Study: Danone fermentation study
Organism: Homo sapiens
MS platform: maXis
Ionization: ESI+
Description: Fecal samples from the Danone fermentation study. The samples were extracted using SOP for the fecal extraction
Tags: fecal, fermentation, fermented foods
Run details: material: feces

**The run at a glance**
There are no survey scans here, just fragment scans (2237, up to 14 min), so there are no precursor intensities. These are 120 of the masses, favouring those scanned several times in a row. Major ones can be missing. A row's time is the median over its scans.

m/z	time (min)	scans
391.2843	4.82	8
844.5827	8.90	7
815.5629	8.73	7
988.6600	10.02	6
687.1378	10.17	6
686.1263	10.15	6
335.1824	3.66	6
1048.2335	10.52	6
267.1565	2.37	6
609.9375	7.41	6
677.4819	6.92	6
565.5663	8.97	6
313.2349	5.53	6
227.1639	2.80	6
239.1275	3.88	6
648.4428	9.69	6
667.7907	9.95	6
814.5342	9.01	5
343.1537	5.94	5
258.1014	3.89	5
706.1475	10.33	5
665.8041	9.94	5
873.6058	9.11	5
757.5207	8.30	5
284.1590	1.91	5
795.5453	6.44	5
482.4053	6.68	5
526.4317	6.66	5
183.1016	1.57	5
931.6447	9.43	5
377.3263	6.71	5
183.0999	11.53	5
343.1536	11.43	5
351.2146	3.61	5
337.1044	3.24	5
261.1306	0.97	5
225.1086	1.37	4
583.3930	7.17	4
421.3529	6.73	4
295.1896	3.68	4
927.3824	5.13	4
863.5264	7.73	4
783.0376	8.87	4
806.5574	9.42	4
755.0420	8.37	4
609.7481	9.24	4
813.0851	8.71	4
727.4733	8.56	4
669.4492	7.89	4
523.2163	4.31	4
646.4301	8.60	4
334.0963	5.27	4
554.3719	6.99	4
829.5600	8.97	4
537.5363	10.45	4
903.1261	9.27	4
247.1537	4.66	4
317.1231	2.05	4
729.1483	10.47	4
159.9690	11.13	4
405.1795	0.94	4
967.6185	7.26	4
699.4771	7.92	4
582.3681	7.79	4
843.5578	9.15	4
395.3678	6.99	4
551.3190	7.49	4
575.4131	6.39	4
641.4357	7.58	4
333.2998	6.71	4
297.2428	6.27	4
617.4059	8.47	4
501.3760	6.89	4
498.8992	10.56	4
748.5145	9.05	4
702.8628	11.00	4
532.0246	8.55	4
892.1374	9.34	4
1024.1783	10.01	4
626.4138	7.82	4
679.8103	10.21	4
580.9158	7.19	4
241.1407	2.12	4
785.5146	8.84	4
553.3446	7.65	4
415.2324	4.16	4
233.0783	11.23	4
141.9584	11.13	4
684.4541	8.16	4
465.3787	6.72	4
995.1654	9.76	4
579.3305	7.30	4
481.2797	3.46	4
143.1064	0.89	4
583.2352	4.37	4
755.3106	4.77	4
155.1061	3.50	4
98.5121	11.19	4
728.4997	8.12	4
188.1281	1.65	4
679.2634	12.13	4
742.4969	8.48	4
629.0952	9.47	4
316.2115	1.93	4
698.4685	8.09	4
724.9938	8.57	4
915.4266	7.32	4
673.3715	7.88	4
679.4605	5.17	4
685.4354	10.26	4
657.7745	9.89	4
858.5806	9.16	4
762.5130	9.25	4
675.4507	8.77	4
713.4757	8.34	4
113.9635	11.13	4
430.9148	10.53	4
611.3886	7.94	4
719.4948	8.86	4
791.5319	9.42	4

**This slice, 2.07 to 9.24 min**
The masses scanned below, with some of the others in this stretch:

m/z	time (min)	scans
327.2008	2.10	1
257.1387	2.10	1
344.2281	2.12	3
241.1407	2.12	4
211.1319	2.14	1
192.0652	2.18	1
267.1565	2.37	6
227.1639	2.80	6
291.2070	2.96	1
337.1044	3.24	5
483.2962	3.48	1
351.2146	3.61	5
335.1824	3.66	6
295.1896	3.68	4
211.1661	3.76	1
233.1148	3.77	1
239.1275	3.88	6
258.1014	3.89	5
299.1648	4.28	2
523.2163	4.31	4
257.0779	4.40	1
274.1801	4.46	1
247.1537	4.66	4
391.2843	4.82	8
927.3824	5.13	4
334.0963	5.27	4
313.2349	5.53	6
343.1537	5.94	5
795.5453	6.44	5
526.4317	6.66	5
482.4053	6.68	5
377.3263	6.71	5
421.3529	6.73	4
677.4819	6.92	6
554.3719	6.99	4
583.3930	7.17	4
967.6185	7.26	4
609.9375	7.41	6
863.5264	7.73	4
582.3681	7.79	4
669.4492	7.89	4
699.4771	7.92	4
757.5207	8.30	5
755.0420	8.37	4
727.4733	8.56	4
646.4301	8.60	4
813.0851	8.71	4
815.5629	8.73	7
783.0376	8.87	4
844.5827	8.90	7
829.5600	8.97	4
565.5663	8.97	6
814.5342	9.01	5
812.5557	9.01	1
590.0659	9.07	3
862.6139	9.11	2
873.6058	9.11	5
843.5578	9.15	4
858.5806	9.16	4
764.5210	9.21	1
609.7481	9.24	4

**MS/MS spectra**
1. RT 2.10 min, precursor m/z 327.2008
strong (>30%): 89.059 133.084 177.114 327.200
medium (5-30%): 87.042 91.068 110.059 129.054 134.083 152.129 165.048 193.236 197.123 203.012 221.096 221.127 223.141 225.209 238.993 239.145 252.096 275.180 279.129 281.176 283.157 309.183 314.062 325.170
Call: Best ion formula, uncertain: C14H31O8+.

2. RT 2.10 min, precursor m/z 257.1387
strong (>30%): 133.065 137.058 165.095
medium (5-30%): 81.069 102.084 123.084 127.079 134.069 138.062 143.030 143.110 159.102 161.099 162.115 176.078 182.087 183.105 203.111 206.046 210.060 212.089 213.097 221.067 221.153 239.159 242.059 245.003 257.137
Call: Best ion formula, uncertain: C13H21O5+. This scan alone may not settle the call. Much of the strong signal is not assigned to this ion.

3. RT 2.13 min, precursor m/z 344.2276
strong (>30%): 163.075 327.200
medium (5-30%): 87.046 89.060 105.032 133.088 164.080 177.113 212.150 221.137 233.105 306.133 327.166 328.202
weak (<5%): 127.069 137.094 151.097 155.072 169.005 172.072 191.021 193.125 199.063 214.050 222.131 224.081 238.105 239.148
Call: Tentatively heptaethylene glycol, OCCOCCOCCOCCOCCOCCOCCO (C14H30O8, [M+NH4]+). This scan alone may not settle the call. Confidence 0.52.
Peak formulas, by exact mass:
- 327.200: C14H31O8+ loss of NH3
- 239.148: C10H23O6+ loss of C4H11NO2
- 163.075: C10H11O2+
- 89.060: C4H9O2+
Possible structures for C14H30O8 [M+NH4]+ (probability):
- heptaethylene glycol, OCCOCCOCCOCCOCCOCCOCCO 0.52
- none of these 0.48

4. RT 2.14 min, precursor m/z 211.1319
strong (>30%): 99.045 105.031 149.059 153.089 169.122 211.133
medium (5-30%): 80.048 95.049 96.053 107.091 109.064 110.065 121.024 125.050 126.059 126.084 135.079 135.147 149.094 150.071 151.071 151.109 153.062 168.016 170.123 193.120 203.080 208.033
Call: Ion formula C12H19O3+; adduct and structure open. This scan alone may not settle the call.

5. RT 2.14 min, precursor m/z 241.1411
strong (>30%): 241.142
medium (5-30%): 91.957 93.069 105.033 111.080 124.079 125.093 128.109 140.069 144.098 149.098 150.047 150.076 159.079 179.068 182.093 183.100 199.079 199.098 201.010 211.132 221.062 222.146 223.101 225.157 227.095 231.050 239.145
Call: Best ion formula, uncertain: C11H22NaO4+. This scan alone may not settle the call.

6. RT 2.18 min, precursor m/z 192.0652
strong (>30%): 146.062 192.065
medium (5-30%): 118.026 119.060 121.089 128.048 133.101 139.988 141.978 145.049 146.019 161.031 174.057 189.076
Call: Ion formula C10H10NO3+; adduct and structure open. This scan alone may not settle the call.

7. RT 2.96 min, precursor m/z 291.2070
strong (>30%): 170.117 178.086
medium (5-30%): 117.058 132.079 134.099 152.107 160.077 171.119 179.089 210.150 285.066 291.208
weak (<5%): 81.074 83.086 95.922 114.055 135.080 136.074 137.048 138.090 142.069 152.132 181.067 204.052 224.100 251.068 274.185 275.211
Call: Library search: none. Formula candidates: C17H27N2O2+ 0.21. Fragments with one fitting formula: 152.107 C9H14NO+.

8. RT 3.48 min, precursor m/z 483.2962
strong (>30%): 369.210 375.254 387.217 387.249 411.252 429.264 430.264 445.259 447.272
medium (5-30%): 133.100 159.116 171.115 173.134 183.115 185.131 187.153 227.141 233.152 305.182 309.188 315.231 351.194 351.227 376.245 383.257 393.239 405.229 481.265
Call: Best ion formula, uncertain: C26H43O8+. Confidence 0.63.
Peak formulas, by exact mass:
- 447.272: C26H39O6+ loss of 2 H2O
- 429.264: C26H37O5+ loss of 3 H2O
- 411.252: C26H35O4+
- 405.229: C23H33O6+
- 387.217: C23H31O5+
- 383.257: C25H35O3+
- 375.254: C23H35O4+ loss of C3H8O4
- 351.194: C23H27O3+
- 315.231: C21H31O2+ loss of C5H12O6
- 185.131: C14H17+
- 159.116: C12H15+
- 133.100: C10H13+

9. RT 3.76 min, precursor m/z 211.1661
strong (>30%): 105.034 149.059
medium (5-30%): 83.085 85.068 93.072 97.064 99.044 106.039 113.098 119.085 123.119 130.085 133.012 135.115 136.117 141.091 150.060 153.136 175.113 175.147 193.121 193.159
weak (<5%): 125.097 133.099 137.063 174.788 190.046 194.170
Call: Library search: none. No confident formula.

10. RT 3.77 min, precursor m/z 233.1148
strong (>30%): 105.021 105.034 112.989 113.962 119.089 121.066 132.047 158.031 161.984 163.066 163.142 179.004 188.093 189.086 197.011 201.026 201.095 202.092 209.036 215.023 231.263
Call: Ion formula C12H18NaO3+; adduct and structure open. Another ion of the same compound would help confirm this.

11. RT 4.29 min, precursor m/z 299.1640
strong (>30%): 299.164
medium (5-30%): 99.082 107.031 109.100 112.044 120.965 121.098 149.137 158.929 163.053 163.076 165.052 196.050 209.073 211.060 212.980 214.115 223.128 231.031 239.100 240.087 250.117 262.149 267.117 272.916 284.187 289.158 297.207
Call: Best ion formula, uncertain: C19H23O3+. This scan alone may not settle the call.

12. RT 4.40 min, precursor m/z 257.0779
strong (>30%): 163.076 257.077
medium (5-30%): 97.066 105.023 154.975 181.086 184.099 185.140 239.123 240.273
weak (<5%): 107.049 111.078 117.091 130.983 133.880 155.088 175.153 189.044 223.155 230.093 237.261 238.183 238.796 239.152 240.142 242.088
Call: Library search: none. No confident formula. Fragments with one fitting formula: 117.091 C6H13O2+, 107.049 C7H7O+.

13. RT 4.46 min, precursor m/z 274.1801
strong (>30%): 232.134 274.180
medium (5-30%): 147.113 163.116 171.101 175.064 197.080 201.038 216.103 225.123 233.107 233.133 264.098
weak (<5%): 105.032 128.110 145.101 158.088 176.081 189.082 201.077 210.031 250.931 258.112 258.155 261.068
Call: Best ion formula, uncertain: C17H24NO2+. This scan alone may not settle the call.

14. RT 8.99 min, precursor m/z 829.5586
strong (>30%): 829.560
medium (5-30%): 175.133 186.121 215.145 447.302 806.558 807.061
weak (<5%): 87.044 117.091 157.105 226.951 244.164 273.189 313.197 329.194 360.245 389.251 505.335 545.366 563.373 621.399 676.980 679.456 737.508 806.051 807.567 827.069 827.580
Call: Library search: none. No confident formula. Fragments with one fitting formula: 117.091 C6H13O2+, 87.044 C4H7O2+.

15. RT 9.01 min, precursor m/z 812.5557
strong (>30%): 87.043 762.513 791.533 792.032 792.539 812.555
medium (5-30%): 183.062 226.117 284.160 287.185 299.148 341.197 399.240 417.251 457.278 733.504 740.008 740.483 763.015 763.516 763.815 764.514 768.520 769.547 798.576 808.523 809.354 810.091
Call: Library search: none. No confident formula. Mass differences fit HNCO to 769.547. Fragments with one fitting formula: 87.043 C4H7O2+.

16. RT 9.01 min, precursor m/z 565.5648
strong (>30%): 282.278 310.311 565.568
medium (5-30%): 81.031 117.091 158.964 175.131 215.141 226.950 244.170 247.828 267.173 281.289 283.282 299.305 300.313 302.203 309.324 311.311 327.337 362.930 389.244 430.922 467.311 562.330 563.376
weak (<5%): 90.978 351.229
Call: [M+H]+ of C36H72N2O2; probably N-[2-(hexadecanoylamino)ethyl]octadecanamide, CCCCCCCCCCCCCCCCCC(=O)NCCNC(=O)CCCCCCCCCCCCCCC or a near isomer. Confidence 0.74.
Peak formulas, by exact mass:
- 565.568: C36H73N2O2+ (precursor)
- 327.337: C20H43N2O+
- 310.311: C20H40NO+
- 309.324: C20H41N2+
- 299.305: C18H39N2O+
- 282.278: C18H36NO+
- 117.091: C6H13O2+

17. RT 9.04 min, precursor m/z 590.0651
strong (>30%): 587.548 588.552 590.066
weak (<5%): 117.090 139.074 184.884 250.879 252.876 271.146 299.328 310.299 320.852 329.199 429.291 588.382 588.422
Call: Likely inorganic or metal-containing ion. This scan alone may not settle the call. Confidence 0.78.

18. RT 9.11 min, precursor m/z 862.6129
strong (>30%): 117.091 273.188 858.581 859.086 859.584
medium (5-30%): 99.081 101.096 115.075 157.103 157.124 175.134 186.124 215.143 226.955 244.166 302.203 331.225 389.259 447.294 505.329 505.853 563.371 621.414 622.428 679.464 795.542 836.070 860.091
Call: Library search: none. No confident formula. Fragments with one fitting formula: 117.091 C6H13O2+, 115.075 C6H11O2+, 101.096 C6H13O+.

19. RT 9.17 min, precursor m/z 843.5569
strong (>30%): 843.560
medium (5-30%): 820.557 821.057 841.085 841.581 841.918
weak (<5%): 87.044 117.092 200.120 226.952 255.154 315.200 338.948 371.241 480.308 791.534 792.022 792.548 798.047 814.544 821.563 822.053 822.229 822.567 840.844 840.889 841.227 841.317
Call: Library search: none. No confident formula. Fragments with one fitting formula: 117.092 C6H13O2+, 87.044 C4H7O2+.

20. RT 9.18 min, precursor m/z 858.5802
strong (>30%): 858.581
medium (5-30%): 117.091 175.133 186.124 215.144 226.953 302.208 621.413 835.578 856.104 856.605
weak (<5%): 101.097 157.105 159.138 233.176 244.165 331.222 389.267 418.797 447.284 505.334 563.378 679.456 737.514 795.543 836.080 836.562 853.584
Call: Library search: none. No confident formula. Fragments with one fitting formula: 159.138 C9H19O2+, 117.091 C6H13O2+.

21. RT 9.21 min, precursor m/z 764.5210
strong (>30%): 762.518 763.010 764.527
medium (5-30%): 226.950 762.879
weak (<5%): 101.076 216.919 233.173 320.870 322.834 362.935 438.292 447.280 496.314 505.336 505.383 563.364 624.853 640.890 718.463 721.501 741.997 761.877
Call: Best ion formula, uncertain: C43H75NO8P+. This scan alone may not settle the call.

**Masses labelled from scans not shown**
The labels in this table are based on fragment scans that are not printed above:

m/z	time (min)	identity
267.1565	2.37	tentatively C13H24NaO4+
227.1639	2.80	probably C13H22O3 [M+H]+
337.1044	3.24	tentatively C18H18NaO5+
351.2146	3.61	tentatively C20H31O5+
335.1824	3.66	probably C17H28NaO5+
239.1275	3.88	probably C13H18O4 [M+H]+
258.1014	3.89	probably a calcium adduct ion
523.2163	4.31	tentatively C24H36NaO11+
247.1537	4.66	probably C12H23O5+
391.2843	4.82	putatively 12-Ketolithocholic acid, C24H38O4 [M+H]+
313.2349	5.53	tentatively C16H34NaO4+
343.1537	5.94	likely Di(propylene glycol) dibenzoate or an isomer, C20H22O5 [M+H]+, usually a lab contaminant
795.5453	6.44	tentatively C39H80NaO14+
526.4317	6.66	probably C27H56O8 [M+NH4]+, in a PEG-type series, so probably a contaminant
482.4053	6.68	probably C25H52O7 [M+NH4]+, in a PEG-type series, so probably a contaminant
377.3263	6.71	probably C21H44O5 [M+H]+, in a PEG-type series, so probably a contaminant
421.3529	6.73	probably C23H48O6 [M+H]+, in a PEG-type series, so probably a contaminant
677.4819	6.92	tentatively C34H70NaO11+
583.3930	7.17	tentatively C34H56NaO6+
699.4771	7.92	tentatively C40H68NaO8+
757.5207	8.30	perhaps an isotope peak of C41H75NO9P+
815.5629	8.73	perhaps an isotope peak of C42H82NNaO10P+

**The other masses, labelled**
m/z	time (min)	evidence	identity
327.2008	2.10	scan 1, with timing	probably [M+H]+ of the molecule that gives 344.2281 (tentatively heptaethylene glycol), usually a lab contaminant
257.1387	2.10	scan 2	tentatively C13H21O5+ (the spectrum may be mixed)
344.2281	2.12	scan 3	tentatively heptaethylene glycol, C14H30O8 [M+NH4]+, usually a lab contaminant
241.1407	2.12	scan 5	tentatively C11H22NaO4+
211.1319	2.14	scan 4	probably C12H19O3+
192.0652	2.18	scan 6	probably C10H10NO3+
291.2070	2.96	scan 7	unknown
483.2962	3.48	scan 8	tentatively C26H43O8+
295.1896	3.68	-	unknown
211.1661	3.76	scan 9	unknown
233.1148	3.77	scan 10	probably C12H18NaO3+
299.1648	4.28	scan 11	tentatively C19H23O3+
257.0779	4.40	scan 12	unknown
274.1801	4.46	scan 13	tentatively C17H24NO2+
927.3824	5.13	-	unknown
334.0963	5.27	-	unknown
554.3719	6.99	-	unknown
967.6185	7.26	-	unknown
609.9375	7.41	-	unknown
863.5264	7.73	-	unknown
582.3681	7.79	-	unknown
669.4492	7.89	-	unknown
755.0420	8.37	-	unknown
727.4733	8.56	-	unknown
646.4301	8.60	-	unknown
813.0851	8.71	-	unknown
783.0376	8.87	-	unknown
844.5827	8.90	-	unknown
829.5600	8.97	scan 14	unknown
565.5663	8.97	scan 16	likely N-[2-(hexadecanoylamino)ethyl]octadecanamide or an isomer, C36H72N2O2 [M+H]+, usually a lab contaminant
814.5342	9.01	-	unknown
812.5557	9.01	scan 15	unknown
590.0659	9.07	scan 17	probably an inorganic or metal-containing ion
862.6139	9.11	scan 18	unknown
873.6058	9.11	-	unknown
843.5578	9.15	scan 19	unknown
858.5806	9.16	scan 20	unknown
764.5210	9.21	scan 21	tentatively C43H75NO8P+
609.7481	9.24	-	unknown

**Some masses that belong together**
- At 2.12 min, 2 masses probably come from one molecule, tentatively heptaethylene glycol (C14H30O8), usually a lab contaminant: 344.2281 [M+NH4]+ and 327.2008 [M+H]+.